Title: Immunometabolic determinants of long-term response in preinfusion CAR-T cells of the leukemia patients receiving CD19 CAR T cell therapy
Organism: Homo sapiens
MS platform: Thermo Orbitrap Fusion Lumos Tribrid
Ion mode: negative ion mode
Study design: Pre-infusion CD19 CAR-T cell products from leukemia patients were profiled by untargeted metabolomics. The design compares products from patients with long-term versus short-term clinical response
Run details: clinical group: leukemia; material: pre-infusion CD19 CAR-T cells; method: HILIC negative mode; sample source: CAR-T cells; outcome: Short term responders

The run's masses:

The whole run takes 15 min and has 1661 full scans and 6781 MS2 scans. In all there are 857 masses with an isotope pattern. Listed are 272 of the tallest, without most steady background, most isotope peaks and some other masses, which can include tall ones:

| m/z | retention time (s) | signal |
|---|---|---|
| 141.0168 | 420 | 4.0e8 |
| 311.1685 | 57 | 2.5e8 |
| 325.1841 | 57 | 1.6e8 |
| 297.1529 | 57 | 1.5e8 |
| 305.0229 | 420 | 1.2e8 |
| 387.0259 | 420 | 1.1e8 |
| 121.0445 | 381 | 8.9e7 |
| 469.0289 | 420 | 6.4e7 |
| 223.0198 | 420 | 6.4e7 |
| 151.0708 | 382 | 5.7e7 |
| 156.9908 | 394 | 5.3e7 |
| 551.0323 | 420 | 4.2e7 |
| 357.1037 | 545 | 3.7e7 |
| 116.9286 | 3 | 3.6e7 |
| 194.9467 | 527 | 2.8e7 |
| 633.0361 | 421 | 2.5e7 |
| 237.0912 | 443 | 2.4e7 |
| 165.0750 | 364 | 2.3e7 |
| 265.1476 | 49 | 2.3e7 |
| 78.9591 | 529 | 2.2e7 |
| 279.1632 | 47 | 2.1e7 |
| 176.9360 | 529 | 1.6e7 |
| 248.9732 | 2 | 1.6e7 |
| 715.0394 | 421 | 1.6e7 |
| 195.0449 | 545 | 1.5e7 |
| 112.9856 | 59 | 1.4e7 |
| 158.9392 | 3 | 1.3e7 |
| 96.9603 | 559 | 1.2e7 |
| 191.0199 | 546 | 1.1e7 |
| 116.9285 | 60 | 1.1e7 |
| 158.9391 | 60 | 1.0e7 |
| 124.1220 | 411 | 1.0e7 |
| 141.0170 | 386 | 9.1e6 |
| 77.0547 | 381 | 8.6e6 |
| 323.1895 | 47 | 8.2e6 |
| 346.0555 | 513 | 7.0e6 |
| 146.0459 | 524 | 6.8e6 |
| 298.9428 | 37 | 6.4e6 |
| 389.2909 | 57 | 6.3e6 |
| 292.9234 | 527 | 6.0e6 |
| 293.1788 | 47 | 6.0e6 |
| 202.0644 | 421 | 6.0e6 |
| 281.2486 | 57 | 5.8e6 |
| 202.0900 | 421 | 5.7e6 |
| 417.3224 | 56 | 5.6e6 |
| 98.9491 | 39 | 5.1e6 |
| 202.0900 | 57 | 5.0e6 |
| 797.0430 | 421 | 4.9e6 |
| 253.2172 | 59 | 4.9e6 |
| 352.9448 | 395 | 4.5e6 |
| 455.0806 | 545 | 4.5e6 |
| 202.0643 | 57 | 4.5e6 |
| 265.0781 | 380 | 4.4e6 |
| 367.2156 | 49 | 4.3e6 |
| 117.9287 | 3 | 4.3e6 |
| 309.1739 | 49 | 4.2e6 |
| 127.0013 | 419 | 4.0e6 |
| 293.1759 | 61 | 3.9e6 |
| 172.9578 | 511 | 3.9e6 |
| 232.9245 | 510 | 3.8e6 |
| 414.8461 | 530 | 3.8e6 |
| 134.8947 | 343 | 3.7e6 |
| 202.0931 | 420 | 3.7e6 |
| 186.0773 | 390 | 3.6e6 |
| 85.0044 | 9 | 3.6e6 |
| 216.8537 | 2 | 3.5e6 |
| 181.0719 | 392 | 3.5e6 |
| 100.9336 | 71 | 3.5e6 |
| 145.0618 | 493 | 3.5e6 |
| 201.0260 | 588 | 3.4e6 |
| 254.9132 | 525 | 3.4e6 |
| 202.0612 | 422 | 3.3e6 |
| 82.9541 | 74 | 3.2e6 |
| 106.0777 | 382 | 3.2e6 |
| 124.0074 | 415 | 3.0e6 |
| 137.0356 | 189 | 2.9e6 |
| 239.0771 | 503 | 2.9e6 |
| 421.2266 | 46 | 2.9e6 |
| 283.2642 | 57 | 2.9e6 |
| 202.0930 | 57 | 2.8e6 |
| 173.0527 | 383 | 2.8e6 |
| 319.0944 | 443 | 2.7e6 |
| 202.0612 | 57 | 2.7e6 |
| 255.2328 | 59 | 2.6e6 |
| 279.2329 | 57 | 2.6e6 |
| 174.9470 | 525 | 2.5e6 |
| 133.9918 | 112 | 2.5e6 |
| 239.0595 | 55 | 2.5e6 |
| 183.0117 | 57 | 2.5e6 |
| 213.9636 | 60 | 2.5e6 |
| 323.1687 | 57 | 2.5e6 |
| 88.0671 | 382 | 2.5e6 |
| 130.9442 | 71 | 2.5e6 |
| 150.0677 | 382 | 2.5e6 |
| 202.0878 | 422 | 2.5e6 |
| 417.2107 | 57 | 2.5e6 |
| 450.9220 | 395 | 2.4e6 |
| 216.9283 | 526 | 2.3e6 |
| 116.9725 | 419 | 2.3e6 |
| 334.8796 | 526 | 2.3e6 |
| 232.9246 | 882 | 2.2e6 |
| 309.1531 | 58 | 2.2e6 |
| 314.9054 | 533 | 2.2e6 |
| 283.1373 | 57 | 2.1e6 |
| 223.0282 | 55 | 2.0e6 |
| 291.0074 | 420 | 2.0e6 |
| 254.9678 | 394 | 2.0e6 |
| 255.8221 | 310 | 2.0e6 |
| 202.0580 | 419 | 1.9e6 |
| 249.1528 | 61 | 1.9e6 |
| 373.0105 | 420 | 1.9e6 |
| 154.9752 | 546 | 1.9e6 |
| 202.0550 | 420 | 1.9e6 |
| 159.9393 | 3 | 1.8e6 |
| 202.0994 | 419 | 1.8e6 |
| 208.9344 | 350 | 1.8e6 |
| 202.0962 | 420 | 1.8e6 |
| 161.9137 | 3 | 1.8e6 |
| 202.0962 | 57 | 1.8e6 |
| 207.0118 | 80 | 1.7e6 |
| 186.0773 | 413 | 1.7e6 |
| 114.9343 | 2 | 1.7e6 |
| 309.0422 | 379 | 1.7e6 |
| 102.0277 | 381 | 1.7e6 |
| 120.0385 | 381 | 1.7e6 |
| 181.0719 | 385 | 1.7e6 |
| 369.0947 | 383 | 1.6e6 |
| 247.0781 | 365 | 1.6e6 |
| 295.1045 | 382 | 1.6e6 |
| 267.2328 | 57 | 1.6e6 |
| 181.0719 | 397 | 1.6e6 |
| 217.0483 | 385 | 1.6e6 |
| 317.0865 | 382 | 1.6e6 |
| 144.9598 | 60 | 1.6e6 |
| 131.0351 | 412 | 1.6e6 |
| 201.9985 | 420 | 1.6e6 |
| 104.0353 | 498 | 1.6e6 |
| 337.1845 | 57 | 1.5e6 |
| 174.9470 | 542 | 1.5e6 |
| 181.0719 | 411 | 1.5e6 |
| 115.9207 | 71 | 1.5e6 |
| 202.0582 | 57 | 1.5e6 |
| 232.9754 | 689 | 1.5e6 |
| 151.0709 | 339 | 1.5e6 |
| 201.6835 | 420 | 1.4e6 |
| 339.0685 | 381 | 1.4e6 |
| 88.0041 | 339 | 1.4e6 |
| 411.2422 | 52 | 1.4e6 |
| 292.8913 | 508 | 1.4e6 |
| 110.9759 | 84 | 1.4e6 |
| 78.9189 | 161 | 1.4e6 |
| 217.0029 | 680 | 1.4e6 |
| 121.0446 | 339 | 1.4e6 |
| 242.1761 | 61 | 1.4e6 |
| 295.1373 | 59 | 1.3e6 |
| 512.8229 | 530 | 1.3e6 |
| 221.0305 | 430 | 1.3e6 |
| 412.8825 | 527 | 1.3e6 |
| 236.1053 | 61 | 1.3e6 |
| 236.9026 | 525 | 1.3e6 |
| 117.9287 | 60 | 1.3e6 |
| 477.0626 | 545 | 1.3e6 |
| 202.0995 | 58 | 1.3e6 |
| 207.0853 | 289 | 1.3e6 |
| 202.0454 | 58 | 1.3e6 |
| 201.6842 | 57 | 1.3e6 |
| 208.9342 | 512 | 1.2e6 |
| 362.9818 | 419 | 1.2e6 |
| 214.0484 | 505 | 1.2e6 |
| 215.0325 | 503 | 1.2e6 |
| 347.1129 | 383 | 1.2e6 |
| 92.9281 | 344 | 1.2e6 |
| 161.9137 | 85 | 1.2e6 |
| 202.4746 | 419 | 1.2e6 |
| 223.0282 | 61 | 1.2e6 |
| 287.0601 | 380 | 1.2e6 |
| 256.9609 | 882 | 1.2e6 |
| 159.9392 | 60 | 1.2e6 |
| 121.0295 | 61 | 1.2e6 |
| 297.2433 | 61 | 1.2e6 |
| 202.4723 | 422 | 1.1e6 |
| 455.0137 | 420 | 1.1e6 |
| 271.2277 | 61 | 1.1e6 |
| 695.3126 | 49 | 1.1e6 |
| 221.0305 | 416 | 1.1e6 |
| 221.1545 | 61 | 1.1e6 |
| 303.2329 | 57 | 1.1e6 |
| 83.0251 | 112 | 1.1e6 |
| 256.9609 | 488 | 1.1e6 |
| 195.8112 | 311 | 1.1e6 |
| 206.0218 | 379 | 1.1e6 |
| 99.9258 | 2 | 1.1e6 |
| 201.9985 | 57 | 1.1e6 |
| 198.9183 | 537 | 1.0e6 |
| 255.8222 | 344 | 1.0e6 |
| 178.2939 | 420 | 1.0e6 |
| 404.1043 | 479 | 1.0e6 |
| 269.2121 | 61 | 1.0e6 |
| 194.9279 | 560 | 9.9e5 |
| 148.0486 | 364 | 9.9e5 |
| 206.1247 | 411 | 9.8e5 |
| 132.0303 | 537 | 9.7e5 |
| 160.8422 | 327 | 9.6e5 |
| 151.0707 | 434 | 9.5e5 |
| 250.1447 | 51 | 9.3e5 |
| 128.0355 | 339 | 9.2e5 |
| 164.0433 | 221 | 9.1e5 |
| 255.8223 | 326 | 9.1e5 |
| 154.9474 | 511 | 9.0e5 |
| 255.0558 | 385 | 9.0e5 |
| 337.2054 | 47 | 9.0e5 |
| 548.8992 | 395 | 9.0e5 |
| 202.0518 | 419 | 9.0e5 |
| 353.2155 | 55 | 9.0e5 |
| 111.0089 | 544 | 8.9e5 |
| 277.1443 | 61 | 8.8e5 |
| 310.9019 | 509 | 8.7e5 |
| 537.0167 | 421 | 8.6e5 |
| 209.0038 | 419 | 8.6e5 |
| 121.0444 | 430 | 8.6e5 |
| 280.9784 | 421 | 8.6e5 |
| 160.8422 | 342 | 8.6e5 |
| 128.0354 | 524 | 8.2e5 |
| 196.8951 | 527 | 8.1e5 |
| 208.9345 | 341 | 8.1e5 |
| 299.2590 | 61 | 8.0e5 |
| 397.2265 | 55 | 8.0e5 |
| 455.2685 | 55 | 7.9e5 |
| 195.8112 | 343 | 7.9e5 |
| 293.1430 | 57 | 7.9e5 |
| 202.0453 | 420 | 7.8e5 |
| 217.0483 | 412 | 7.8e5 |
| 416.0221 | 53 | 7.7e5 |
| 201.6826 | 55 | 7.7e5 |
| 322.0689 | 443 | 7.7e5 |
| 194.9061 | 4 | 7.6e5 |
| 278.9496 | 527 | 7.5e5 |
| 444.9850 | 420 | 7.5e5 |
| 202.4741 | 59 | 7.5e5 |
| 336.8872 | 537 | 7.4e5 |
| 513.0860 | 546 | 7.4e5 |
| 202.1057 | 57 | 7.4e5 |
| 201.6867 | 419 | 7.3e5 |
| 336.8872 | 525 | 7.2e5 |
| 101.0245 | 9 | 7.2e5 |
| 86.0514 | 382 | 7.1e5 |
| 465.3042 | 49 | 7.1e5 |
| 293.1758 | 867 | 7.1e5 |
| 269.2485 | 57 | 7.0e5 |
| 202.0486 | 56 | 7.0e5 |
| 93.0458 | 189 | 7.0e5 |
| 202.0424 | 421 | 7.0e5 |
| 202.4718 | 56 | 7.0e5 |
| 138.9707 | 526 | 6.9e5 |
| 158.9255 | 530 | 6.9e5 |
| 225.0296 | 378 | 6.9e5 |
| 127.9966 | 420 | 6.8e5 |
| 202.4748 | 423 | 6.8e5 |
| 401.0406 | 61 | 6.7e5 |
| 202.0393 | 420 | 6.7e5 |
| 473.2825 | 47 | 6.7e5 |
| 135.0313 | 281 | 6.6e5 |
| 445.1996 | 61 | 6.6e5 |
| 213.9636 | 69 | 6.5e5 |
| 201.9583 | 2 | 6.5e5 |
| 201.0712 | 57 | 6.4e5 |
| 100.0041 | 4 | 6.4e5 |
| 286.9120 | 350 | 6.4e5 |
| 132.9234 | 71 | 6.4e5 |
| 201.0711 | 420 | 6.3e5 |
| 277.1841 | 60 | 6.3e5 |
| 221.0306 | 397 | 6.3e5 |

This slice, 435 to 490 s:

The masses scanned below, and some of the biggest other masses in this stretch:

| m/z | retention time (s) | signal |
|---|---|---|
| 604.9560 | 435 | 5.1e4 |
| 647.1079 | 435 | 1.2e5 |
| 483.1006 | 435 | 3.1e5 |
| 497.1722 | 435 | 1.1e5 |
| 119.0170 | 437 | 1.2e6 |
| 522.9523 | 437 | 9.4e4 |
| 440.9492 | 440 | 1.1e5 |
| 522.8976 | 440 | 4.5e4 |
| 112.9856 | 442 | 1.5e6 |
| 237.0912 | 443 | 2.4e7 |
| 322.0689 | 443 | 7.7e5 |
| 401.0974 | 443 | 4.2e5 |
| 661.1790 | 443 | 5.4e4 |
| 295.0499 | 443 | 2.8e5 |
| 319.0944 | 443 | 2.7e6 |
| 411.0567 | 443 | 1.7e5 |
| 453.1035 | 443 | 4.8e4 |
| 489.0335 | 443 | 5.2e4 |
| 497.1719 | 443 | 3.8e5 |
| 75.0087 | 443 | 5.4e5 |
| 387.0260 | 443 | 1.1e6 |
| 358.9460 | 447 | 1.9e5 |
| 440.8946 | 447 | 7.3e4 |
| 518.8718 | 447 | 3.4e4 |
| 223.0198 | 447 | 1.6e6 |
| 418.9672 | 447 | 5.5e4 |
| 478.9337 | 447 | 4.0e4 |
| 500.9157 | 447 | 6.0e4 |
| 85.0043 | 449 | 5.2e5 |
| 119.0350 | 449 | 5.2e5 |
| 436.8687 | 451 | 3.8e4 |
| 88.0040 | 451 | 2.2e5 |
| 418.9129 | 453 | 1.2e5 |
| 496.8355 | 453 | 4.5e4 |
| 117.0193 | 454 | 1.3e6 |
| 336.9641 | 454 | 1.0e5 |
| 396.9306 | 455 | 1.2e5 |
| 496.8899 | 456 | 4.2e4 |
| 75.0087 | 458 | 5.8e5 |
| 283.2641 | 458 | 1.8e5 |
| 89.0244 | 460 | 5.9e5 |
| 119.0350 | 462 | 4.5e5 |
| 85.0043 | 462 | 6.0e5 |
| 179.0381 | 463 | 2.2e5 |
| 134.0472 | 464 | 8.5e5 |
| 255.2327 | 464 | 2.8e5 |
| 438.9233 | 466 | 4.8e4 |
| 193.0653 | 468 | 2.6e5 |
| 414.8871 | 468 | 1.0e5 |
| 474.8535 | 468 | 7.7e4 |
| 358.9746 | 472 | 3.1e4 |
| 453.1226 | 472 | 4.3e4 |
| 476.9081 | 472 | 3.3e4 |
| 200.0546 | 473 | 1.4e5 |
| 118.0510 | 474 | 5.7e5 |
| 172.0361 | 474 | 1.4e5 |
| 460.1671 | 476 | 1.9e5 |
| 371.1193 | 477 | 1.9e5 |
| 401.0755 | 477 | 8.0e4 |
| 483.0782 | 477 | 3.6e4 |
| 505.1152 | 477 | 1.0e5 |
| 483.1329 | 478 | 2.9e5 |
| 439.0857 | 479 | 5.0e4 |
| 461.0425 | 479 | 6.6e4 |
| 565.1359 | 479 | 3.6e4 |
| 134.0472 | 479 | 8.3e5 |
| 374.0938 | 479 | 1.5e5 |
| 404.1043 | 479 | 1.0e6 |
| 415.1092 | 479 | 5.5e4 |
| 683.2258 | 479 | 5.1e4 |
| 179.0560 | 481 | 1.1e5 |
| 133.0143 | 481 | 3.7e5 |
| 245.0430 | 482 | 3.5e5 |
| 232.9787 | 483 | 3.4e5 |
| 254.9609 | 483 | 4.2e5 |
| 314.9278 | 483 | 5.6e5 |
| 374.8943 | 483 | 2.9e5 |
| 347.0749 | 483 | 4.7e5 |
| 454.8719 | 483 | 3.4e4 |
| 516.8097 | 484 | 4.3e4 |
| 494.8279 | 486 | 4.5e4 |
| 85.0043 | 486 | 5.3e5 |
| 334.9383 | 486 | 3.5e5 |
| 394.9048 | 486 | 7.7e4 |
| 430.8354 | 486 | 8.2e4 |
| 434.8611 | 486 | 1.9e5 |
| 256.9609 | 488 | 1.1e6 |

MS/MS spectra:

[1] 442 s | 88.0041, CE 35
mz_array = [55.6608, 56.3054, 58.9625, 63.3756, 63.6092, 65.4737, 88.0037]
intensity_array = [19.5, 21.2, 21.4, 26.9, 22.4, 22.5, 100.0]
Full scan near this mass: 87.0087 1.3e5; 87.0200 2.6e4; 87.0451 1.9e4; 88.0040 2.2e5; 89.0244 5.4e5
The ion is C2H2NO3-. A better scan would help confirm this. Much of the strong signal is not assigned to this ion.

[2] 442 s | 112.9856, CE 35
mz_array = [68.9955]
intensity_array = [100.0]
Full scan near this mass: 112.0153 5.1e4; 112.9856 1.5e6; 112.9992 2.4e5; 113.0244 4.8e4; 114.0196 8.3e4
Likely Trifluoroacetic acid, O=C(O)C(F)(F)F (C2HF3O2, [M-H]-). A better scan would help confirm this. Confidence 0.77.
Peak assignments: 68.9955 CF3-
Structure candidates for C2HF3O2 [M-H]-, most likely first: Trifluoroacetic acid, O=C(O)C(F)(F)F, p=77% | not listed, p=23%

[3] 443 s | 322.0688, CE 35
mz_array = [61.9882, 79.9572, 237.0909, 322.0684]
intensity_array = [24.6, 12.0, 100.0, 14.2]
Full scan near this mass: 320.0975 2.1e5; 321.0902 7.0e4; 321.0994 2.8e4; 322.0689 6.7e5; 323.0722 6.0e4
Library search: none. Ranked ion formulas (unconfirmed): C14H16N3O2S2- 0.27.

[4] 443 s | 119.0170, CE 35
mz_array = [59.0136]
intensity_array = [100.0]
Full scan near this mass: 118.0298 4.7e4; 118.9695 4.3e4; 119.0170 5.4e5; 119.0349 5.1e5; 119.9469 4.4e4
Likely formula C4H8O2S ([M-H]-, ion C4H7O2S-). A better scan would help confirm this. Confidence 0.83. The spectrum may be mixed.
Peak assignments: 59.0136 C2H3O2-
Structure candidates for C4H8O2S [M-H]-, most likely first: 3-(Methylthio)propionic acid, CSCCC(=O)O, p=25% | 2-sulfanylethyl acetate, CC(=O)OCCS, p=3% | not listed, p=72%

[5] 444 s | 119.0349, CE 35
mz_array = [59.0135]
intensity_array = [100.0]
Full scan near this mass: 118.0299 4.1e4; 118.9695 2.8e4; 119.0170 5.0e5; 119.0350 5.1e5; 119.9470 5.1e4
The ion is C4H7O4-. A better scan would help confirm this. Confidence 0.98. The spectrum may be mixed.
Peak assignments: 59.0135 C2H3O2-

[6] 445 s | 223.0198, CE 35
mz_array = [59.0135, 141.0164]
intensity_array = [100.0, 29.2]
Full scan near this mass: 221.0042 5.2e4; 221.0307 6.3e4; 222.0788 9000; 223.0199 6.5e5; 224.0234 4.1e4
Reads as salt cluster ion (C6H9O6Na2-). Confidence 0.97.

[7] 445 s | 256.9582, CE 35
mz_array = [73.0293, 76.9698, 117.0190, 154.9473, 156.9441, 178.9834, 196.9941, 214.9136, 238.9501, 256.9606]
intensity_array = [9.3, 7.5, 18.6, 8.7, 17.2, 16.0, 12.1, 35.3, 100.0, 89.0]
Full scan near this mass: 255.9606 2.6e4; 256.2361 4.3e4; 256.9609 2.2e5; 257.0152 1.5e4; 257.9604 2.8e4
Reads as inorganic or metal-containing ion. Confidence 0.80.

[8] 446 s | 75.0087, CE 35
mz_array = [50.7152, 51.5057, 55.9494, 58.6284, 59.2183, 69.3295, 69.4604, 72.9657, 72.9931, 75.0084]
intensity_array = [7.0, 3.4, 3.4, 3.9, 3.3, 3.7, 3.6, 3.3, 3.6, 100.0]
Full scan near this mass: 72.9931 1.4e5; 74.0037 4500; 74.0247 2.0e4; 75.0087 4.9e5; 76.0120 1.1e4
Likely formula C2H4O3 ([M-H]-, ion C2H3O3-).

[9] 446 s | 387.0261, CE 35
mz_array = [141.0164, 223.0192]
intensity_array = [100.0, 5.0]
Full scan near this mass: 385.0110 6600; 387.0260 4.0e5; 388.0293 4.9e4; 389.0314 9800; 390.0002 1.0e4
Reads as salt cluster ion (C10H15O10Na4-). Confidence 0.79.

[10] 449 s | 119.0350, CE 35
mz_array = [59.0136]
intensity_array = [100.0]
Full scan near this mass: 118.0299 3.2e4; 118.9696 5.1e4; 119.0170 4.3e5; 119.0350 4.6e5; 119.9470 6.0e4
The ion is C4H7O4-. Another ion of the same compound would help confirm this. Confidence 0.90. The spectrum may be mixed.
Peak assignments: 59.0136 C2H3O2-

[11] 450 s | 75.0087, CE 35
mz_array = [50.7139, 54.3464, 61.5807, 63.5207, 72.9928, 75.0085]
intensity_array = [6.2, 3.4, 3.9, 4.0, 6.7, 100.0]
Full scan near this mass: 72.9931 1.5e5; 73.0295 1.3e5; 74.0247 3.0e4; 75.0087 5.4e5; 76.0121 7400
The ion is C2H3O3-. A better scan would help confirm this.

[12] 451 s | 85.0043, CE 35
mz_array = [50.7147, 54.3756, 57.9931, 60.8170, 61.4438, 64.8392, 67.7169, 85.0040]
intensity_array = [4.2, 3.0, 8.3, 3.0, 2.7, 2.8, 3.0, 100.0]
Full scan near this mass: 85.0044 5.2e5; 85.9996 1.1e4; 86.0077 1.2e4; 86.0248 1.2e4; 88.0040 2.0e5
The ion is C2HN2O2-. A better scan would help confirm this.

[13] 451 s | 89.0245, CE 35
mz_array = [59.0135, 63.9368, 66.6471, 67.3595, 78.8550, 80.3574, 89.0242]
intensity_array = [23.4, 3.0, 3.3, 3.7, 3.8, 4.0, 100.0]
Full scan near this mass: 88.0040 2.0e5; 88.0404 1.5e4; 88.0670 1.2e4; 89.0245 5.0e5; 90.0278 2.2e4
Likely formula C3H6O3 ([M-H]-, ion C3H5O3-). A better scan would help confirm this. Confidence 0.83.
Peak assignments: 59.0135 C2H3O2- | 89.0242 precursor
Structure candidates for C3H6O3 [M-H]-, most likely first: cyclopropane-1,1,2-triol, OC1CC1(O)O, p=25% | 3-(hydroxymethyl)oxiran-2-ol, OCC1OC1O, p=11% | Dihydroxyacetone, O=C(CO)CO, p=10% | not listed, p=54%

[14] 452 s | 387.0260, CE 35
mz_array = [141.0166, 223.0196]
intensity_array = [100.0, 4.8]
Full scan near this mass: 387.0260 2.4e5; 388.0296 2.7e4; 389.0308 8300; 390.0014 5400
Reads as salt cluster ion (C10H15O10Na4-). Confidence 0.79.

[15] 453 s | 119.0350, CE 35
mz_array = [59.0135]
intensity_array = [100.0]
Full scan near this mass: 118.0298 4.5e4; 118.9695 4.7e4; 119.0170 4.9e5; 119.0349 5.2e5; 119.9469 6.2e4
Ion formula probably C4H7O4-. May be an in-source fragment. Confidence 0.81. The spectrum may be mixed.
Peak assignments: 59.0135 C2H3O2-

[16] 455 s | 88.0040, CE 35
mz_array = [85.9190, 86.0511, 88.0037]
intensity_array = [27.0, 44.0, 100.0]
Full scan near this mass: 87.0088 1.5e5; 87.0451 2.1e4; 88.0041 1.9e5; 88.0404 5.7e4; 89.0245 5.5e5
The ion is C2H2NO3-. A better scan would help confirm this.

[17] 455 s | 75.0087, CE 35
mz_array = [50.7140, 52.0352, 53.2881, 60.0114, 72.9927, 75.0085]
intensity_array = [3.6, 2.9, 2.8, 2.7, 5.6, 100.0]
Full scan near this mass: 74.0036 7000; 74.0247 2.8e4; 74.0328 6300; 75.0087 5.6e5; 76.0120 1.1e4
Likely formula C2H4O3 ([M-H]-, ion C2H3O3-).

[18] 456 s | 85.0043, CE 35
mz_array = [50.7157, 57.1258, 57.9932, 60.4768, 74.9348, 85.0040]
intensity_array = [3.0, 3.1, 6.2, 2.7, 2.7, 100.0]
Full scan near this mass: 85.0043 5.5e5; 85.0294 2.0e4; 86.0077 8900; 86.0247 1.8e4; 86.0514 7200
The ion is C2HN2O2-. A better scan would help confirm this.

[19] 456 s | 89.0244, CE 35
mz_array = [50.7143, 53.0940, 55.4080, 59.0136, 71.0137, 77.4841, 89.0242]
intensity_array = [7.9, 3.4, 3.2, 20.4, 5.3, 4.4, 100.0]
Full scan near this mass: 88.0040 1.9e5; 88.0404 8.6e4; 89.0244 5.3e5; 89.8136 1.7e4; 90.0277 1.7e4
Likely formula C3H6O3 ([M-H]-, ion C3H5O3-). Confidence 0.99.
Peak assignments: 59.0136 C2H3O2- | 71.0137 C3H3O2- | 89.0242 precursor
Structure candidates for C3H6O3 [M-H]-, most likely first: Glyceraldehyde, O=CC(O)CO, p=18% | 3-hydroxypropionic acid, O=C(O)CCO, p=16% | Lactic acid, CC(O)C(=O)O, p=5% | not listed, p=61%

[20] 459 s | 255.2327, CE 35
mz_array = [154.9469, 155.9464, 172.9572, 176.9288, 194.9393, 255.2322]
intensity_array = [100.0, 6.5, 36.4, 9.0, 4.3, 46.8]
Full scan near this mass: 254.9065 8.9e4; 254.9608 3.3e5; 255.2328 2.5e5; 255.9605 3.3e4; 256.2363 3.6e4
Ion formula probably C16H31O2-. Much of the strong signal is not assigned to this ion. The spectrum may be mixed.

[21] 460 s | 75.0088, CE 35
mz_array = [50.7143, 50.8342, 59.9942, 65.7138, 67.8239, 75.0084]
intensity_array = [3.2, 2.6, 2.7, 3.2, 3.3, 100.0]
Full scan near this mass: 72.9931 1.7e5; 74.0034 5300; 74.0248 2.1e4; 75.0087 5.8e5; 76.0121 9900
Ion formula probably C2H3O3-. A better scan would help confirm this.

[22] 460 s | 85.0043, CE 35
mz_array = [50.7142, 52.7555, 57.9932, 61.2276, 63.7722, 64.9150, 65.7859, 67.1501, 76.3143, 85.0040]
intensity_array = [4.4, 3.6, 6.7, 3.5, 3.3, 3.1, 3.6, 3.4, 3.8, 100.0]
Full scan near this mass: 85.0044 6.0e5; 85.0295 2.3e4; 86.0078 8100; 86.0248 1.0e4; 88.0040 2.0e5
The ion is C2HN2O2-. A better scan would help confirm this.

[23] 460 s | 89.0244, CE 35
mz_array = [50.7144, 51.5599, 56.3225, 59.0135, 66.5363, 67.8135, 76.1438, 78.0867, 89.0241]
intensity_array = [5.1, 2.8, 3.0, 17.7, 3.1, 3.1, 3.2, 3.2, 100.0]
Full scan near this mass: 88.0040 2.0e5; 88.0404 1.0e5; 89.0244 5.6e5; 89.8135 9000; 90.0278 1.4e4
The ion is C3H5O3-. A better scan would help confirm this.

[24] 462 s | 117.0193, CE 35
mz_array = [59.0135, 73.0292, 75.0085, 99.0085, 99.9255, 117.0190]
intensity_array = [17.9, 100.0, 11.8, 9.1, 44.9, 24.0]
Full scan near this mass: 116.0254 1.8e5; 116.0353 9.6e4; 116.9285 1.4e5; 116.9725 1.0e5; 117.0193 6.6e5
Tentatively Succinic acid, O=C(O)CCC(=O)O (C4H6O4, [M-H]-). Confidence 0.63.
Peak assignments: 59.0135 C2H3O2- | 73.0292 C3H5O2- | 75.0085 C2H3O3- | 99.0085 C4H3O3- | 117.0190 precursor
Structure candidates for C4H6O4 [M-H]-, most likely first: Succinic acid, O=C(O)CCC(=O)O, p=63% | not listed, p=37%

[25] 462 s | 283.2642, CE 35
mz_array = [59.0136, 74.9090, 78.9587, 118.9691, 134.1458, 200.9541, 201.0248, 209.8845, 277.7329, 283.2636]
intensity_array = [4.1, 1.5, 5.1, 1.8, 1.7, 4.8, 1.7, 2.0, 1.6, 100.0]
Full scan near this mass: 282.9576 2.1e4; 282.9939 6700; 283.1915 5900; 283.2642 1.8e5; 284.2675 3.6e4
Likely formula C18H36O2 ([M-H]-, ion C18H35O2-).

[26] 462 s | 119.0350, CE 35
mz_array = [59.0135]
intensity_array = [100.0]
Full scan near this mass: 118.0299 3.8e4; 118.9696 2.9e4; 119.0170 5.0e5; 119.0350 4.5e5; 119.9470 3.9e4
The ion is C4H7O4-. Another ion of the same compound would help confirm this. Confidence 0.90. The spectrum may be mixed.
Peak assignments: 59.0135 C2H3O2-

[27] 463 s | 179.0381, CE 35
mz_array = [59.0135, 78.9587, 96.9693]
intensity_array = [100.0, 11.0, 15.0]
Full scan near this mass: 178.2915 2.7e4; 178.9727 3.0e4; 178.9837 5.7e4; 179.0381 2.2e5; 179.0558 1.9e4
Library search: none. Ranked ion formulas (unconfirmed): C6H11O4S- 0.57. Top candidate: [M-H]- of C6H12O4S. Low-mass fragments fit 59.0135 C2H3O2-.

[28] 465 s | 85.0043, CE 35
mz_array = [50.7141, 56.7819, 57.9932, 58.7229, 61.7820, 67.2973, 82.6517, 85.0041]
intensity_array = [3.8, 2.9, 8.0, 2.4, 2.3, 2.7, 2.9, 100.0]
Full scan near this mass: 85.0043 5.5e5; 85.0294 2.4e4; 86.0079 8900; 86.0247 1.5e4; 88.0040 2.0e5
The ion is C2HN2O2-. A better scan would help confirm this.

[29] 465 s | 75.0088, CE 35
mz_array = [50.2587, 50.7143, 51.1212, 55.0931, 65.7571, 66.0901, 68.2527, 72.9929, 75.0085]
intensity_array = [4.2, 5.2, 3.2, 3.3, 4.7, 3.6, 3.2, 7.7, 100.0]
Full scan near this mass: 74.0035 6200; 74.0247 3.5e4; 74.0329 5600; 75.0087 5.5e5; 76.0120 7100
Likely formula C2H4O3 ([M-H]-, ion C2H3O3-).

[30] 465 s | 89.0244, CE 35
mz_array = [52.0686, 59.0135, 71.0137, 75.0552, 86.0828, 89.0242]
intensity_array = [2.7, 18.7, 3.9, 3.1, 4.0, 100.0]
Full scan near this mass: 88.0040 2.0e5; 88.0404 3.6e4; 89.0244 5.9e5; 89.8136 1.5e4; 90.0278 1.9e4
Likely formula C3H6O3 ([M-H]-, ion C3H5O3-). Confidence 0.93.
Peak assignments: 59.0135 C2H3O2- | 71.0137 C3H3O2- | 89.0242 precursor

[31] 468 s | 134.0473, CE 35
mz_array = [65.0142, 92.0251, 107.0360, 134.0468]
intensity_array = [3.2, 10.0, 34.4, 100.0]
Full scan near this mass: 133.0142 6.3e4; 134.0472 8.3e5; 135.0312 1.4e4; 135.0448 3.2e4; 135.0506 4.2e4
Adenine, Nc1nc[nH]c2ncnc1-2; C5H5N5, [M-H]-. No standard was run. Confidence 0.95.
Peak assignments: 65.0142 C3HN2- | 92.0251 C4H2N3- | 107.0360 C4H3N4- | 134.0468 precursor
Structure candidates for C5H5N5 [M-H]-, most likely first: Adenine, Nc1nc[nH]c2ncnc1-2, p=95% | not listed, p=5%

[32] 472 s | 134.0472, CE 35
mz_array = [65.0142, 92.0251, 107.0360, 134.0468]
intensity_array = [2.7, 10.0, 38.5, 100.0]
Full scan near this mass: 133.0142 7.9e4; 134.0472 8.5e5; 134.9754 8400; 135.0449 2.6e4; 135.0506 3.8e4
Adenine, Nc1nc[nH]c2ncnc1-2; C5H5N5, [M-H]-. No standard was run. Confidence 0.95.
Peak assignments: 65.0142 C3HN2- | 92.0251 C4H2N3- | 107.0360 C4H3N4- | 134.0468 precursor
Structure candidates for C5H5N5 [M-H]-, most likely first: Adenine, Nc1nc[nH]c2ncnc1-2, p=95% | not listed, p=5%

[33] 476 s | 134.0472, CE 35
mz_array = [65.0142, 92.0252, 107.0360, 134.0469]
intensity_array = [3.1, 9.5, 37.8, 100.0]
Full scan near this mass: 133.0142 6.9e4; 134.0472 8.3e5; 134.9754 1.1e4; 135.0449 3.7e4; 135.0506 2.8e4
Adenine, Nc1nc[nH]c2ncnc1-2; C5H5N5, [M-H]-. No standard was run. Confidence 0.95.
Peak assignments: 65.0142 C3HN2- | 92.0252 C4H2N3- | 107.0360 C4H3N4- | 134.0469 precursor
Structure candidates for C5H5N5 [M-H]-, most likely first: Adenine, Nc1nc[nH]c2ncnc1-2, p=95% | not listed, p=5%

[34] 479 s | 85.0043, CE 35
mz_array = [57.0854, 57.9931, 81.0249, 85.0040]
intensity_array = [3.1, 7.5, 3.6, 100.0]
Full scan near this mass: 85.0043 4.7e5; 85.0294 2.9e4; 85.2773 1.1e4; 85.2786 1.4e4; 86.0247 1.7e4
Likely formula C2H2N2O2 ([M-H]-, ion C2HN2O2-). Confidence 0.92.
Peak assignments: 57.9931 CNO2- | 85.0040 precursor
Structure candidates for C2H2N2O2 [M-H]-, most likely first: 1-cyano-N-hydroxyformamide, N#CC(=O)NO, p=28% | not listed, p=72%

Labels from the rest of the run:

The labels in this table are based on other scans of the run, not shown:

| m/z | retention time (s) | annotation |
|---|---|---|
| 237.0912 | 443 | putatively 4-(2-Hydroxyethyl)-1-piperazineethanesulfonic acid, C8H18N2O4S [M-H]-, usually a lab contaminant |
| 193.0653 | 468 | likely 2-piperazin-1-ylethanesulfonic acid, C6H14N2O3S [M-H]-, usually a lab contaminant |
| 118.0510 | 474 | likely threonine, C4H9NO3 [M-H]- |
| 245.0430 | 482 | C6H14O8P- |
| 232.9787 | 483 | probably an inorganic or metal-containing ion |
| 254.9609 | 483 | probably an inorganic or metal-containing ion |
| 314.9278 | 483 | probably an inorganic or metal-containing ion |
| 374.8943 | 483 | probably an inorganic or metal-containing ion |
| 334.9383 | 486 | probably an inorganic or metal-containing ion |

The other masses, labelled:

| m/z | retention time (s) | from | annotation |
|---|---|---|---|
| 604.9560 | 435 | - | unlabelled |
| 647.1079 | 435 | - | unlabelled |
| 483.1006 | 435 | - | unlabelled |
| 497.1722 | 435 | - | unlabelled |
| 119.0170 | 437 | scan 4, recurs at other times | probably C4H8O2S [M-H]- (the spectrum may be mixed) (perhaps background, or a peak's tail) |
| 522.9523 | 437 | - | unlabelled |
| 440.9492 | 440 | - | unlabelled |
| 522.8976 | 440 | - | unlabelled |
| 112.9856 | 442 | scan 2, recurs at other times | likely Trifluoroacetic acid, C2HF3O2 [M-H]-, usually a lab contaminant (perhaps background, or a peak's tail) |
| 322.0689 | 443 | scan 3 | unlabelled |
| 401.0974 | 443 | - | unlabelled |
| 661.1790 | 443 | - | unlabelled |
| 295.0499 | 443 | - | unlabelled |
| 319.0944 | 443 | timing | probably [M-H+CH3COONa]- of the molecule that gives 237.0912 (C8H18N2O4S), usually a lab contaminant |
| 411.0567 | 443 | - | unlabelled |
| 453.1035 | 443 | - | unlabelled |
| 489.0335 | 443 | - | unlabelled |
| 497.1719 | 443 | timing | probably [2M+Na-2H]- of the molecule that gives 237.0912 (C8H18N2O4S), usually a lab contaminant |
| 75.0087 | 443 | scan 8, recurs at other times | probably C2H4O3 [M-H]- (perhaps background, or a peak's tail) |
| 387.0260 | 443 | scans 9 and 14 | probably a salt cluster ion |
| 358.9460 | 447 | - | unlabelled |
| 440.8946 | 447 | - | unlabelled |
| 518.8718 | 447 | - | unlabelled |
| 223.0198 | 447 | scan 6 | probably a salt cluster ion |
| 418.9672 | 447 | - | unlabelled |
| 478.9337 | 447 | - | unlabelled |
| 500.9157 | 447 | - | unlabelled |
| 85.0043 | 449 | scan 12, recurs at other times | probably C2HN2O2- (perhaps background, or a peak's tail) |
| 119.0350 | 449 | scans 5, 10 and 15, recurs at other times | probably C4H7O4- (the spectrum may be mixed) (perhaps background, or a peak's tail) |
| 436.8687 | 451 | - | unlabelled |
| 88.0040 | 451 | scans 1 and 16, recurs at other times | probably C2H2NO3- (the spectrum may be mixed) (perhaps background, or a peak's tail) |
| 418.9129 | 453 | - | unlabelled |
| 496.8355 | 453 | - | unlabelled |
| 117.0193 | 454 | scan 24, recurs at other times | tentatively Succinic acid, C4H6O4 [M-H]- (perhaps background, or a peak's tail) |
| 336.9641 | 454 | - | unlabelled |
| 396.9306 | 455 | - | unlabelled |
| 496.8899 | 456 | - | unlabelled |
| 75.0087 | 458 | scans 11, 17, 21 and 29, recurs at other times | probably C2H4O3 [M-H]- (perhaps background, or a peak's tail) |
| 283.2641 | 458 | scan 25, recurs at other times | probably C18H36O2 [M-H]- (perhaps background, or a peak's tail) |
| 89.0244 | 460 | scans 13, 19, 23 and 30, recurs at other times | probably C3H6O3 [M-H]- (perhaps background, or a peak's tail) |
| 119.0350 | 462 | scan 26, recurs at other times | probably C4H7O4- (the spectrum may be mixed) (perhaps background, or a peak's tail) |
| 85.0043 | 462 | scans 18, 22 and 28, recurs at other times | probably C2HN2O2- (perhaps background, or a peak's tail) |
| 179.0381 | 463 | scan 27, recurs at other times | unlabelled (perhaps background, or a peak's tail) |
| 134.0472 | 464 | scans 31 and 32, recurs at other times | Adenine, C5H5N5 [M-H]- (perhaps background, or a peak's tail) |
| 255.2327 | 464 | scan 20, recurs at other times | tentatively C16H31O2- (the spectrum may be mixed) (perhaps background, or a peak's tail) |
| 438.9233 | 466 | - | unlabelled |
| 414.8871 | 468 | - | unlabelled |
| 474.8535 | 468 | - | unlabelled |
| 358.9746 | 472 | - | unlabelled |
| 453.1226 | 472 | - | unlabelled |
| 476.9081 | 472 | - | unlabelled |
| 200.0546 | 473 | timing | probably [M-H+CH3COONa]- of the molecule that gives 118.0510 (likely threonine) |
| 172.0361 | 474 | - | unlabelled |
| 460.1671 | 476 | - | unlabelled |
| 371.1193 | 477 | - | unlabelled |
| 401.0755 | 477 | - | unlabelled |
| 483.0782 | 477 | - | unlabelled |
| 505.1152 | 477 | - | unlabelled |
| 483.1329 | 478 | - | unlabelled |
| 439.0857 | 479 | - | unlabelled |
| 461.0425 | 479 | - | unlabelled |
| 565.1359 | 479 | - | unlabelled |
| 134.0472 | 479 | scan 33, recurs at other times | Adenine, C5H5N5 [M-H]- (perhaps background, or a peak's tail) |
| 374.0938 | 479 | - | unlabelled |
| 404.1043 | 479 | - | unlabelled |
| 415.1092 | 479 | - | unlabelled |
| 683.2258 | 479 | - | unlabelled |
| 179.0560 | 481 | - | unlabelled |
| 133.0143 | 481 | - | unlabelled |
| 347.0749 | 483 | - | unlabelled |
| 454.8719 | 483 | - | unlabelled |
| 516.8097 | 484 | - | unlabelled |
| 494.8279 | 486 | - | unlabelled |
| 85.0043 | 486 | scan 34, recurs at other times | probably C2H2N2O2 [M-H]- (perhaps background, or a peak's tail) |
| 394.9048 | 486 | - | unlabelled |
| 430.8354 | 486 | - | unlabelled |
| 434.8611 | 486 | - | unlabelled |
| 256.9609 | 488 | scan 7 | probably an inorganic or metal-containing ion |

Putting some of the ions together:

- At 443 s, 3 masses probably come from one molecule, putatively 4-(2-Hydroxyethyl)-1-piperazineethanesulfonic acid (C8H18N2O4S), usually a lab contaminant: 237.0912 [M-H]-, 319.0944 [M-H+CH3COONa]- and 497.1719 [2M+Na-2H]-.
- At 474 s, 2 masses probably come from one molecule, likely threonine (C4H9NO3): 118.0510 [M-H]- and 200.0546 [M-H+CH3COONa]-.